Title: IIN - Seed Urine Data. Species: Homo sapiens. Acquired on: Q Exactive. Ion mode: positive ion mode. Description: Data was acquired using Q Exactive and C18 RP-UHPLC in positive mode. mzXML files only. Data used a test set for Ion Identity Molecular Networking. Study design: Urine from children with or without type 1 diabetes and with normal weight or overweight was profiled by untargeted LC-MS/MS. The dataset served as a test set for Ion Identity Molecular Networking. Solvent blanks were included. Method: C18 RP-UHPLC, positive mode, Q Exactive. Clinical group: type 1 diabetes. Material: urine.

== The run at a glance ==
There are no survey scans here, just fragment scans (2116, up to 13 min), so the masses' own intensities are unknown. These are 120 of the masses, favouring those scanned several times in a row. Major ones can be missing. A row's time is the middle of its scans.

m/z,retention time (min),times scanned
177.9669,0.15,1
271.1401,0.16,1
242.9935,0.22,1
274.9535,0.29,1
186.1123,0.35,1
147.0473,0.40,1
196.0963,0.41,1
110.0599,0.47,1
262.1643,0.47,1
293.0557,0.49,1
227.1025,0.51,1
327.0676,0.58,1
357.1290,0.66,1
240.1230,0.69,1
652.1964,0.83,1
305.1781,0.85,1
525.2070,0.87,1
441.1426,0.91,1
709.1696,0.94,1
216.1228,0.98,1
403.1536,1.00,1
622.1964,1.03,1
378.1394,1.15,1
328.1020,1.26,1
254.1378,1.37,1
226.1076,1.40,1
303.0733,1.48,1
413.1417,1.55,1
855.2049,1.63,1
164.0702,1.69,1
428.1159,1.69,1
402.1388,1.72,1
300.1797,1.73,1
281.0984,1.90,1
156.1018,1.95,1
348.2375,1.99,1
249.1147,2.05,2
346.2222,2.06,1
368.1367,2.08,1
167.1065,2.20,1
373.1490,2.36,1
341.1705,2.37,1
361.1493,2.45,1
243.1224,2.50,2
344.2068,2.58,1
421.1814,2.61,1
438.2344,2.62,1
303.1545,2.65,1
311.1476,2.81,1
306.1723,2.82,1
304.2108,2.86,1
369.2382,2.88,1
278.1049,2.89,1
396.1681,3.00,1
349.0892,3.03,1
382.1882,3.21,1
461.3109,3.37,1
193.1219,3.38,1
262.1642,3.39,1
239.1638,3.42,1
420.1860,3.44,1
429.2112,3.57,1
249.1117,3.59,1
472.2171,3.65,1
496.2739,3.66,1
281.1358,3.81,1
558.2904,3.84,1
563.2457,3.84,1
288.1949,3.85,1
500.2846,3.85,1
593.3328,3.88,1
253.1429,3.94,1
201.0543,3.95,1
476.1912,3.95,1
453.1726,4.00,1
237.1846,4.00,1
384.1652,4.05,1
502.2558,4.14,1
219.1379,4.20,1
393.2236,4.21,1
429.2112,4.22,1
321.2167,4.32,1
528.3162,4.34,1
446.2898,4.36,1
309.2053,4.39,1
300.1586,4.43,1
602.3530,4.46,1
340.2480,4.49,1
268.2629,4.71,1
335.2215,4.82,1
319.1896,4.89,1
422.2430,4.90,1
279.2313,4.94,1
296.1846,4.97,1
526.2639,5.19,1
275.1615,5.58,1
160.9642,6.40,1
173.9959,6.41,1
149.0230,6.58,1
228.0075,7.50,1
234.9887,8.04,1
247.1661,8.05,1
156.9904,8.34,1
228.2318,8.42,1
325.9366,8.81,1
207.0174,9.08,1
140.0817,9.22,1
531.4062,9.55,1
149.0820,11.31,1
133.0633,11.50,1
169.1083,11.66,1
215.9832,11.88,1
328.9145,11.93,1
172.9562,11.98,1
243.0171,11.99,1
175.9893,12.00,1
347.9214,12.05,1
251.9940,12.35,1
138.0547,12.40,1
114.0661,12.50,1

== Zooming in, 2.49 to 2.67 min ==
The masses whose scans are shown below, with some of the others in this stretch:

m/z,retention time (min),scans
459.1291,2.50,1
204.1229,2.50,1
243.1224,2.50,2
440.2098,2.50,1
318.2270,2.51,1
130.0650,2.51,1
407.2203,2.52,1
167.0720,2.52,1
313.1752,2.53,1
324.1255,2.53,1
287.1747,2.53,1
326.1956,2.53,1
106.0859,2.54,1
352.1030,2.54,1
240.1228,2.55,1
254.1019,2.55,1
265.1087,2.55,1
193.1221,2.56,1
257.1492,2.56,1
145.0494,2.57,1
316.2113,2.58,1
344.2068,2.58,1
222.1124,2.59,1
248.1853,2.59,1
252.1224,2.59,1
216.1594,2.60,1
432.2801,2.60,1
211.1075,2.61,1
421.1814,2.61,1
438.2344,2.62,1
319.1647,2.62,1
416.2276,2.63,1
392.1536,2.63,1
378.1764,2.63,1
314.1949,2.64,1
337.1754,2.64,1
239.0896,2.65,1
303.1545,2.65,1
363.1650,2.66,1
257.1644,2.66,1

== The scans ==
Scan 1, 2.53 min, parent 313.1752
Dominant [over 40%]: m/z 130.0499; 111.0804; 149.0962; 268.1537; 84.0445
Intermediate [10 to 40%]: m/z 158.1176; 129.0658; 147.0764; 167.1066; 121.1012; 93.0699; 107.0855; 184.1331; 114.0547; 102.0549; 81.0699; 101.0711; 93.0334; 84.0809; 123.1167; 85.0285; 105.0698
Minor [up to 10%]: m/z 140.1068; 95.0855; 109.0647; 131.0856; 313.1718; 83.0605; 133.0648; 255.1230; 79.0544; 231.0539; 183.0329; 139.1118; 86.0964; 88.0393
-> Ion C15H25N2O5+, likely [M+H]+ of C15H24N2O5; structure open.
Assigned peaks: 268.1537 C14H22NO4+ | 255.1230 C13H19O5+ | 184.1331 C10H18NO2+ | 167.1066 C10H15O2+ | 158.1176 C8H16NO2+ | 149.0962 C10H13O+ | 147.0764 C5H11N2O3+ | 140.1068 C8H14NO+ | 139.1118 C9H15O+ | 133.0648 C9H9O+ | 131.0856 C10H11+ | 130.0499 C5H8NO3+ | 129.0658 C5H9N2O2+ | 123.1167 C9H15+ | 121.1012 C9H13+ | 114.0547 C5H8NO2+ | 111.0804 C7H11O+ | 109.0647 C7H9O+ | 107.0855 C8H11+ | 105.0698 C8H9+ | 102.0549 C4H8NO2+ | 101.0711 C4H9N2O+ | 95.0855 C7H11+ | 93.0699 C7H9+ | 93.0334 C6H5O+ | 88.0393 C3H6NO2+ | 86.0964 C5H12N+ | 85.0285 C4H5O2+ | 84.0809 C5H10N+ | 84.0445 C4H6NO+ | 83.0605 C4H7N2+ | 81.0699 C6H9+ | 79.0544 C6H7+

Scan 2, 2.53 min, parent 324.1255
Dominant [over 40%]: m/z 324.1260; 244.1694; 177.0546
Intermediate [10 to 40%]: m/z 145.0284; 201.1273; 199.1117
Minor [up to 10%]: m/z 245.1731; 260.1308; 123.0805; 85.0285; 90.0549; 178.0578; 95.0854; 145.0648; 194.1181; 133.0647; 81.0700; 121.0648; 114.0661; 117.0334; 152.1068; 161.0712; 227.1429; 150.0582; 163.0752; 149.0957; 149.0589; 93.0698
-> Best ion formula, uncertain: C16H22NO4S+.
Assigned peaks: 324.1260 precursor | 244.1694 C16H22NO+ | 201.1273 C14H17O+ | 199.1117 C14H15O+ | 177.0546 C10H9O3+ | 145.0284 C9H5O2+ | 123.0805 C8H11O+ | 90.0549 C3H8NO2+ | 85.0285 C4H5O2+

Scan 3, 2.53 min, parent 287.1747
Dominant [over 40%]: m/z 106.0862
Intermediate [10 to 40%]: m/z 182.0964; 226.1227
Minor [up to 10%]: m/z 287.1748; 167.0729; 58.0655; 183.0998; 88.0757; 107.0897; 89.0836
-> Ion C17H23N2O2+, likely [M+H]+ of C17H22N2O2; structure open.
Possible structures for C17H22N2O2 [M+H]+ (probability): 48% CC(OCC[N+](C)(C)[O-])(c1ccccc1)c1ccccn1 | 52% other
Assigned peaks: 287.1748 precursor | 226.1227 C15H16NO+ | 182.0964 C13H12N+ | 106.0862 C4H12NO2+ | 58.0655 C3H8N+

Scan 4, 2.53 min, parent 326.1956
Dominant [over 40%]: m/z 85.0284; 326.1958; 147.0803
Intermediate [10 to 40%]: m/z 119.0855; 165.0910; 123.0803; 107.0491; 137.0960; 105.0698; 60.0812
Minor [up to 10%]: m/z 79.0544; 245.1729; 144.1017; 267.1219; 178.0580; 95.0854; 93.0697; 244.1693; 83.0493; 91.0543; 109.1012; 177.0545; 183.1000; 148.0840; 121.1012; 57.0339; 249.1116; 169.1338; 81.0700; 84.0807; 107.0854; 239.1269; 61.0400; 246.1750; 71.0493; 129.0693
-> Level 3: CAR 10:3;O | C17H27NO5 | [M+H]+.
Assigned peaks: 326.1958 precursor | 267.1219 C14H19O5+ | 244.1693 C16H22NO+ | 165.0910 C10H13O2+ | 147.0803 C10H11O+ | 144.1017 C7H14NO2+ | 137.0960 C9H13O+ | 123.0803 C8H11O+ | 119.0855 C9H11+ | 107.0491 C7H7O+ | 105.0698 C8H9+ | 95.0854 C7H11+ | 93.0697 C7H9+ | 85.0284 C4H5O2+ | 83.0493 C5H7O+ | 79.0544 C6H7+ | 60.0812 C3H10N+

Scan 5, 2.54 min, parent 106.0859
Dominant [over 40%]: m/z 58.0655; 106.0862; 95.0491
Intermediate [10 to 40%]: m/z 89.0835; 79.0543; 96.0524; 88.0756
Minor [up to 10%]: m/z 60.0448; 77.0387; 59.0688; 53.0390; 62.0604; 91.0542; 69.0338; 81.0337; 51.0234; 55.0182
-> Ion C4H12NO2+, likely [M+H]+ of C4H11NO2; structure open.
Assigned peaks: 106.0862 precursor | 88.0756 C4H10NO+ | 60.0448 C2H6NO+ | 58.0655 C3H8N+

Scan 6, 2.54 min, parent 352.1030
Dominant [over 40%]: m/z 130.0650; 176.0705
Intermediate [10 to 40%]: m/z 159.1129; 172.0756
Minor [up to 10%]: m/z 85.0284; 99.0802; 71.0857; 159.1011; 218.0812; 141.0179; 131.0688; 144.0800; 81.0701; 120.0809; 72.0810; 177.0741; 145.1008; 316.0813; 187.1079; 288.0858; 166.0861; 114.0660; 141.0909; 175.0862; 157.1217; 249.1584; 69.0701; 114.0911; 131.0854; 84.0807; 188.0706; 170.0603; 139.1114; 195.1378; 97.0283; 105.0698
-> Ion C16H18NO8+, likely [M+H]+ of C16H17NO8; structure open.
Possible structures for C16H17NO8 [M+H]+ (probability): 19% O=C(O)Cc1cn(C2OC(C(=O)O)C(O)C(O)C2O)c2ccccc12 (in silico) | 4% Indolylacetylglucuronide, O=C(Cc1c[nH]c2ccccc12)OC1OC(C(=O)O)C(O)C(O)C1O | 77% other
Assigned peaks: 218.0812 C12H12NO3+ | 176.0705 C10H10NO2+ | 172.0756 C11H10NO+ | 144.0800 C10H10N+ | 141.0179 C6H5O4+ | 130.0650 C9H8N+ | 120.0809 C8H10N+ | 99.0802 C6H11O+ | 85.0284 C4H5O2+ | 81.0701 C6H9+ | 71.0857 C5H11+

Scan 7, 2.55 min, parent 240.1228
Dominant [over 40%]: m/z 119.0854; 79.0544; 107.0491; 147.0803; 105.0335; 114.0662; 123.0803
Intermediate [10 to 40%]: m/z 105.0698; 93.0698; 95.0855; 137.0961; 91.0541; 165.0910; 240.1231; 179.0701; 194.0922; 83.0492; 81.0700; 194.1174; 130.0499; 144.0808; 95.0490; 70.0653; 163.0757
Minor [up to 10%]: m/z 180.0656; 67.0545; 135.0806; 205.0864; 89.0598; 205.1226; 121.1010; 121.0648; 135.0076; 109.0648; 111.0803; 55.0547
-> Tentatively the lipid FA 10:3;O amide of glycine (C12H17NO4, [M+H]+).
Assigned peaks: 240.1231 precursor | 205.0864 C12H13O3+ | 194.1174 C11H16NO2+ | 180.0656 C9H10NO3+ | 179.0701 C10H11O3+ | 165.0910 C10H13O2+ | 163.0757 C10H11O2+ | 147.0803 C10H11O+ | 144.0808 C10H10N+ | 137.0961 C9H13O+ | 135.0806 C9H11O+ | 130.0499 C5H8NO3+ | 123.0803 C8H11O+ | 121.1010 C9H13+ | 121.0648 C8H9O+ | 119.0854 C9H11+ | 111.0803 C7H11O+ | 109.0648 C7H9O+ | 107.0491 C7H7O+ | 105.0698 C8H9+ | 105.0335 C7H5O+ | 95.0855 C7H11+ | 95.0490 C6H7O+ | 93.0698 C7H9+ | 91.0541 C7H7+ | 89.0598 C4H9O2+ | 83.0492 C5H7O+ | 81.0700 C6H9+ | 79.0544 C6H7+ | 70.0653 C4H8N+ | 67.0545 C5H7+ | 55.0547 C4H7+

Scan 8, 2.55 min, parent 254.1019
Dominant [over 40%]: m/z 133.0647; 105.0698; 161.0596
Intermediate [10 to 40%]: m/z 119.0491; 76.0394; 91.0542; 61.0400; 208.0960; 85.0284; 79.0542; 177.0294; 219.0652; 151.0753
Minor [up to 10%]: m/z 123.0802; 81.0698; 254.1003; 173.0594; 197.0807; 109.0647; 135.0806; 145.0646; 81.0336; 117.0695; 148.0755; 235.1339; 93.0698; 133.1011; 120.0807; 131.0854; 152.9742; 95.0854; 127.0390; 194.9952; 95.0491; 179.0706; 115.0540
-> Ion C12H16NO5+, likely [M+H]+ of C12H15NO5; structure open.
Assigned peaks: 254.1003 precursor | 219.0652 C12H11O4+ | 208.0960 C11H14NO3+ | 197.0807 C10H13O4+ | 179.0706 C10H11O3+ | 173.0594 C11H9O2+ | 161.0596 C10H9O2+ | 151.0753 C9H11O2+ | 148.0755 C9H10NO+ | 145.0646 C10H9O+ | 135.0806 C9H11O+ | 133.1011 C10H13+ | 133.0647 C9H9O+ | 131.0854 C10H11+ | 127.0390 C6H7O3+ | 123.0802 C8H11O+ | 120.0807 C8H10N+ | 119.0491 C8H7O+ | 117.0695 C9H9+ | 115.0540 C9H7+ | 109.0647 C7H9O+ | 105.0698 C8H9+ | 95.0854 C7H11+ | 95.0491 C6H7O+ | 93.0698 C7H9+ | 91.0542 C7H7+ | 85.0284 C4H5O2+ | 81.0698 C6H9+ | 81.0336 C5H5O+ | 79.0542 C6H7+ | 76.0394 C2H6NO2+

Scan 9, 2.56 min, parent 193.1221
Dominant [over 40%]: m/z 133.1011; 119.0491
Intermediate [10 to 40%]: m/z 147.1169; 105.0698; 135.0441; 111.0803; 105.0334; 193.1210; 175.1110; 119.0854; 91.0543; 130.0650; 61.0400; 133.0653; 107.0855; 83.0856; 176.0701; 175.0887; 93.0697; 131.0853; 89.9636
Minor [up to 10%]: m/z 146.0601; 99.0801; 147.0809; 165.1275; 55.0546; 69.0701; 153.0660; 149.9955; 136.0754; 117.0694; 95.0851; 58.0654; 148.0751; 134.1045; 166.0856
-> Ion formula C12H17O2+; adduct and structure open.
Assigned peaks: 193.1210 precursor | 175.1110 C12H15O+ | 165.1275 C11H17O+ | 147.1169 C11H15+ | 147.0809 C10H11O+ | 135.0441 C8H7O2+ | 133.1011 C10H13+ | 133.0653 C9H9O+ | 131.0853 C10H11+ | 119.0854 C9H11+ | 119.0491 C8H7O+ | 117.0694 C9H9+ | 111.0803 C7H11O+ | 107.0855 C8H11+ | 105.0698 C8H9+ | 105.0334 C7H5O+ | 99.0801 C6H11O+ | 95.0851 C7H11+ | 93.0697 C7H9+ | 91.0543 C7H7+ | 83.0856 C6H11+ | 69.0701 C5H9+ | 55.0546 C4H7+

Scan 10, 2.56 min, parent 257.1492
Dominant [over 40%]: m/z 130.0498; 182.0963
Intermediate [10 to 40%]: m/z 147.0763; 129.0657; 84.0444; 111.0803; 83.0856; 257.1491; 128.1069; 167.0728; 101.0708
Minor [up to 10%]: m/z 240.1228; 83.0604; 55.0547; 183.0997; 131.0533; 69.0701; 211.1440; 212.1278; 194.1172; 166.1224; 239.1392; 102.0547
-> Appears at about the same time as scan 7, and together they fit one molecule, C12H17NO4, as [M+H]+ there and [M+NH4]+ here. The ion is then C12H21N2O4+.
Possible structures for C12H20N2O4 [M+H]+ (probability): 12% C=CCCCCC(=O)NC(CCC(N)=O)C(=O)O (in silico) | 6% N(2)-[(2E)-3-methylhex-2-enoyl]-glutamine, CCCC(C)=CC(=O)NC(CCC(N)=O)C(=O)O | 82% other
Assigned peaks: 257.1491 precursor | 240.1228 C12H18NO4+ | 167.0728 C12H9N+• | 147.0763 C5H11N2O3+ | 130.0498 C5H8NO3+ | 129.0657 C5H9N2O2+ | 128.1069 C7H14NO+ | 111.0803 C7H11O+ | 101.0708 C4H9N2O+ | 84.0444 C4H6NO+ | 83.0856 C6H11+ | 83.0604 C4H7N2+ | 55.0547 C4H7+

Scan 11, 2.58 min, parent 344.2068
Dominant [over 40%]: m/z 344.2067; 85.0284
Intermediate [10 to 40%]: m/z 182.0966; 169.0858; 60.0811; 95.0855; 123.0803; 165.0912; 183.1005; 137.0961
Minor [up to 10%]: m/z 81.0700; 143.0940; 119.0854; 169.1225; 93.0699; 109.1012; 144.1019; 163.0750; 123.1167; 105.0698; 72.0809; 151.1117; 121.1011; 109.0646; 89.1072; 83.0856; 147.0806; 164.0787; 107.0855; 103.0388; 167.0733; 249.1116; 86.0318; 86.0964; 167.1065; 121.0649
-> CAR 10:2;O2, C17H29NO6, [M+H]+; acylcarnitine by its class-specific fragments. Only the carbons, unsaturation and extra oxygens of the chain are known.
Assigned peaks: 344.2067 precursor | 249.1116 C14H17O4+ | 182.0966 C13H12N+ | 169.1225 C10H17O2+ | 169.0858 C9H13O3+ | 167.1065 C10H15O2+ | 165.0912 C10H13O2+ | 163.0750 C10H11O2+ | 151.1117 C10H15O+ | 147.0806 C10H11O+ | 144.1019 C7H14NO2+ | 137.0961 C9H13O+ | 123.1167 C9H15+ | 123.0803 C8H11O+ | 121.1011 C9H13+ | 121.0649 C8H9O+ | 119.0854 C9H11+ | 109.1012 C8H13+ | 109.0646 C7H9O+ | 107.0855 C8H11+ | 105.0698 C8H9+ | 103.0388 C4H7O3+ | 95.0855 C7H11+ | 93.0699 C7H9+ | 86.0964 C5H12N+ | 85.0284 C4H5O2+ | 83.0856 C6H11+ | 81.0700 C6H9+ | 72.0809 C4H10N+ | 60.0811 C3H10N+

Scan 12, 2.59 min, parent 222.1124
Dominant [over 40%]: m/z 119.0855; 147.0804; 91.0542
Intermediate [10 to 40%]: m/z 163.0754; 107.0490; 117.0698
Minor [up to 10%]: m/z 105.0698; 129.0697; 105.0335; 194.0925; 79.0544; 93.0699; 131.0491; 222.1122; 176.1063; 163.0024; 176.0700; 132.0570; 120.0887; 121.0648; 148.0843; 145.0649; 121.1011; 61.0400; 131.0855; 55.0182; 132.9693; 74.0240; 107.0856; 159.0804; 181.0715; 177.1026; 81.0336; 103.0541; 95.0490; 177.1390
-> Elutes with scan 7, and the two masses fit one molecule, C12H17NO4, as [M+H]+ there and [M+H-H2O]+ here. That would make the ion C12H16NO3+.
Assigned peaks: 222.1122 precursor | 176.1063 C11H14NO+ | 176.0700 C10H10NO2+ | 163.0754 C10H11O2+ | 147.0804 C10H11O+ | 131.0491 C9H7O+ | 129.0697 C10H9+ | 119.0855 C9H11+ | 117.0698 C9H9+ | 107.0490 C7H7O+ | 105.0698 C8H9+ | 105.0335 C7H5O+ | 93.0699 C7H9+ | 91.0542 C7H7+ | 79.0544 C6H7+

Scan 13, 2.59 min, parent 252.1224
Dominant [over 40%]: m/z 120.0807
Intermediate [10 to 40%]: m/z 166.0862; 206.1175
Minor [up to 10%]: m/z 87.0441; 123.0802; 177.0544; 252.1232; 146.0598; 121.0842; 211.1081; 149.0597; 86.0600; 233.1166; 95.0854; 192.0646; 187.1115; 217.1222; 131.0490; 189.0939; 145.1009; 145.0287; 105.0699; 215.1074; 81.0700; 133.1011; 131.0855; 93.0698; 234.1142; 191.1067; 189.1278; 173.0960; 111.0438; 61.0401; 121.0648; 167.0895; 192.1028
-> Level 3: related to the [M+H]+ ion of 3-hydroxypentanoyl phenylalanine, CCC(O)CC(=O)NC(Cc1ccccc1)C(=O)O, with -CH2 (-14.0157 Da). Formula C13H17NO4, [M+H]+. Probably one CH2 fewer (demethylated form or lower homolog); the site is not known. The scaffold is a hypothesis.
Assigned peaks: 252.1232 precursor | 206.1175 C12H16NO2+ | 192.1028 C11H14NO2+ | 192.0646 C10H10NO3+ | 166.0862 C9H12NO2+ | 149.0597 C9H9O2+ | 146.0598 C9H8NO+ | 131.0490 C9H7O+ | 121.0648 C8H9O+ | 120.0807 C8H10N+ | 87.0441 C4H7O2+

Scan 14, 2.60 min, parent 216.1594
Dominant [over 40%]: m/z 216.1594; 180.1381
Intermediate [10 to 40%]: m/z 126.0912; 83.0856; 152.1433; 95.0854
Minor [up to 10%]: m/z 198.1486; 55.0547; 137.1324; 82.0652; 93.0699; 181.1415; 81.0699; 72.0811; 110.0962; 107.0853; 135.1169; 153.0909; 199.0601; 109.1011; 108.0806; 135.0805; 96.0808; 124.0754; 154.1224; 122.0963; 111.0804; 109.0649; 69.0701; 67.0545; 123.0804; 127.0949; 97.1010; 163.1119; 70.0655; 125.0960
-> Ion formula C11H22NO3+; adduct and structure open.
Assigned peaks: 216.1594 precursor | 198.1486 C11H20NO2+ | 180.1381 C11H18NO+ | 152.1433 C10H18N+ | 137.1324 C10H17+ | 126.0912 C7H12NO+ | 110.0962 C7H12N+ | 107.0853 C8H11+ | 95.0854 C7H11+ | 93.0699 C7H9+ | 83.0856 C6H11+ | 82.0652 C5H8N+ | 81.0699 C6H9+ | 72.0811 C4H10N+ | 55.0547 C4H7+

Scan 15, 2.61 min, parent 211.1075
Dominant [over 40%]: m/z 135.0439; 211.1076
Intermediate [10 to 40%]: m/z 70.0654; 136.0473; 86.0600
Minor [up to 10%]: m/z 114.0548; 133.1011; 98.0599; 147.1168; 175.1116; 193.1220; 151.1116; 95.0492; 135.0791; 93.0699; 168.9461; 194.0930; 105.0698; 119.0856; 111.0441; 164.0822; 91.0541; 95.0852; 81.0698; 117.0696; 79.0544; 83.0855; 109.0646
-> Ion C10H15N2O3+, likely [M+H]+ of C10H14N2O3; structure open. Class: Carboxylic acids and derivatives.
Possible structures for C10H14N2O3 [M+H]+ (probability): 35% Cyclic-Pro-hyp, O=C1C2CC(O)CN2C(=O)C2CCCN12 | 65% other
Assigned peaks: 211.1076 precursor | 135.0439 C8H7O2+ | 114.0548 C5H8NO2+ | 98.0599 C5H8NO+ | 86.0600 C4H8NO+ | 70.0654 C4H8N+

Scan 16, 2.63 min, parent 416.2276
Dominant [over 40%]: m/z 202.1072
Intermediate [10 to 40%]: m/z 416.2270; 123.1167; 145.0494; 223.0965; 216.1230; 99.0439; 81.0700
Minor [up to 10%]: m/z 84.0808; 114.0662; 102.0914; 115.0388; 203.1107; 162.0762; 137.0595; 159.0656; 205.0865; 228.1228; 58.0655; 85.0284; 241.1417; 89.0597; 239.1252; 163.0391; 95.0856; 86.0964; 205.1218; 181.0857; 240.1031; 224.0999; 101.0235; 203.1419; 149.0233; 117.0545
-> Ion C20H34NO8+, likely [M+H]+ of C20H33NO8; structure open.
Assigned peaks: 416.2270 precursor | 223.0965 C12H15O4+ | 216.1230 C10H18NO4+ | 202.1072 C9H16NO4+ | 162.0762 C6H12NO4+ | 145.0494 C6H9O4+ | 137.0595 C8H9O2+ | 123.1167 C9H15+ | 115.0388 C5H7O3+ | 102.0914 C5H12NO+ | 99.0439 C5H7O2+ | 84.0808 C5H10N+ | 81.0700 C6H9+

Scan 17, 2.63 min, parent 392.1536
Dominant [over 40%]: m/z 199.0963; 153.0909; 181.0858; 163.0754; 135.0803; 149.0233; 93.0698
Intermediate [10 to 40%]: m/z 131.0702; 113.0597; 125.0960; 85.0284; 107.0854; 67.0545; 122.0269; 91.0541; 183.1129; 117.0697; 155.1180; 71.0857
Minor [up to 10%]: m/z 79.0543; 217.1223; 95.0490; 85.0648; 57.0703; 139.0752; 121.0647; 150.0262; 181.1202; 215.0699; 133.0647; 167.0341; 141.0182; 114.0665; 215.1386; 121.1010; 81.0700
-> Ion C16H26NO10+, likely [M+NH4]+ of C16H22O10; structure open.
Assigned peaks: 217.1223 C14H17O2+ | 215.0699 C13H11O3+ | 199.0963 C10H15O4+ | 181.0858 C10H13O3+ | 167.0341 C8H7O4+ | 163.0754 C10H11O2+ | 153.0909 C9H13O2+ | 149.0233 C8H5O3+ | 141.0182 C6H5O4+ | 139.0752 C8H11O2+ | 135.0803 C9H11O+ | 133.0647 C9H9O+ | 131.0702 C6H11O3+ | 125.0960 C8H13O+ | 121.1010 C9H13+ | 121.0647 C8H9O+ | 117.0697 C9H9+ | 113.0597 C6H9O2+ | 107.0854 C8H11+ | 95.0490 C6H7O+ | 93.0698 C7H9+ | 91.0541 C7H7+ | 85.0648 C5H9O+ | 85.0284 C4H5O2+ | 81.0700 C6H9+ | 79.0543 C6H7+ | 71.0857 C5H11+ | 67.0545 C5H7+ | 57.0703 C4H9+

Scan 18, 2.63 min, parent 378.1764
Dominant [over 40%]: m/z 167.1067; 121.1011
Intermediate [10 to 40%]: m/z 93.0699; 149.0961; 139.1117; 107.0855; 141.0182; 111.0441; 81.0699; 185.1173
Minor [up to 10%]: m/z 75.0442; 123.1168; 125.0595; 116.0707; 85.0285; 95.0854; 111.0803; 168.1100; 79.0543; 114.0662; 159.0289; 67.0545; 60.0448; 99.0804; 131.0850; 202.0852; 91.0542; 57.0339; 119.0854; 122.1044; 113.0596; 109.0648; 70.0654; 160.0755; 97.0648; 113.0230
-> Ion formula C16H28NO9+; adduct and structure open.
Assigned peaks: 185.1173 C10H17O3+ | 167.1067 C10H15O2+ | 159.0289 C6H7O5+ | 149.0961 C10H13O+ | 141.0182 C6H5O4+ | 139.1117 C9H15O+ | 125.0595 C7H9O2+ | 123.1168 C9H15+ | 121.1011 C9H13+ | 111.0803 C7H11O+ | 111.0441 C6H7O2+ | 107.0855 C8H11+ | 95.0854 C7H11+ | 93.0699 C7H9+ | 85.0285 C4H5O2+ | 81.0699 C6H9+ | 79.0543 C6H7+ | 75.0442 C3H7O2+

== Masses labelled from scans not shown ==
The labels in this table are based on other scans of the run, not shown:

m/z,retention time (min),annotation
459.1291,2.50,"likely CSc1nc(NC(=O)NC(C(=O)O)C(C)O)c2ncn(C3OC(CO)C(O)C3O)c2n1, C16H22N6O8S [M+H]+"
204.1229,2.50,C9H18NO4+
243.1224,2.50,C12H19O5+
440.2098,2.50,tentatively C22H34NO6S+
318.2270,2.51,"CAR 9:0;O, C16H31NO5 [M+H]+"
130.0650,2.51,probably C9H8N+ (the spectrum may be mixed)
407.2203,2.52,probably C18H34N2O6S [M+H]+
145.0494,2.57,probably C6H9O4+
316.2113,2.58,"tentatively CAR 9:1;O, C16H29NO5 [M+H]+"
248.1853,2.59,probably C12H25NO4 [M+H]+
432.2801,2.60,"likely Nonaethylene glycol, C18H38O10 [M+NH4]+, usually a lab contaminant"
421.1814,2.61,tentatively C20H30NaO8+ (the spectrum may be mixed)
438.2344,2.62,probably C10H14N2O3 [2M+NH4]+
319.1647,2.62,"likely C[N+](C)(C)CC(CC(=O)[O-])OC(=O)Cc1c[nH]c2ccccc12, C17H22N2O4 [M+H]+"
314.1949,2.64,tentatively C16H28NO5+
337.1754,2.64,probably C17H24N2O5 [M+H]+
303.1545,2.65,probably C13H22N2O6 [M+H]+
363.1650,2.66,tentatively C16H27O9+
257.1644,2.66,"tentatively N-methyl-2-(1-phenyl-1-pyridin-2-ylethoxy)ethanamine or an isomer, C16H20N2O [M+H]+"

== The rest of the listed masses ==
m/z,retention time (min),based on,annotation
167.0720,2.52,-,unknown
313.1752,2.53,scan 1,probably C15H24N2O5 [M+H]+
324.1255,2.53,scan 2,tentatively C16H22NO4S+
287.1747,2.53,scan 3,probably C17H22N2O2 [M+H]+
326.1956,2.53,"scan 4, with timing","CAR 10:3;O, C17H27NO5 [M+H]+, though it may just be [M+H-H2O]+ of the molecule that gives 344.2068 (CAR 10:2;O2)"
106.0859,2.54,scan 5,probably C4H11NO2 [M+H]+
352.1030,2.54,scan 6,probably C16H17NO8 [M+H]+
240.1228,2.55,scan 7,"tentatively FA 10:3;O amide of glycine, C12H17NO4 [M+H]+"
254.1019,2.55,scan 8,probably C12H15NO5 [M+H]+
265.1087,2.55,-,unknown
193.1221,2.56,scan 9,C12H17O2+
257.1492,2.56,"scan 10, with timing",probably [M+NH4]+ of the molecule that gives 240.1228 (tentatively FA 10:3;O amide of glycine)
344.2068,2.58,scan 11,"CAR 10:2;O2, C17H29NO6 [M+H]+"
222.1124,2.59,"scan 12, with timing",probably [M+H-H2O]+ of the molecule that gives 240.1228 (tentatively FA 10:3;O amide of glycine)
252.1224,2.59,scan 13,probably C13H17NO4 [M+H]+
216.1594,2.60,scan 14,C11H22NO3+
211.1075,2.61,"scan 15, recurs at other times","probably C10H14N2O3 [M+H]+ (perhaps background, or a peak's tail)"
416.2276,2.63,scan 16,probably C20H33NO8 [M+H]+
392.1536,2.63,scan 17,probably C16H22O10 [M+NH4]+
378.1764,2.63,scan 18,C16H28NO9+
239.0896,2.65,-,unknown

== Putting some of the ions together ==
- At 2.55 min, 3 masses probably come from one molecule, tentatively FA 10:3;O amide of glycine (C12H17NO4): 240.1228 [M+H]+, 257.1492 [M+NH4]+ and 222.1124 [M+H-H2O]+.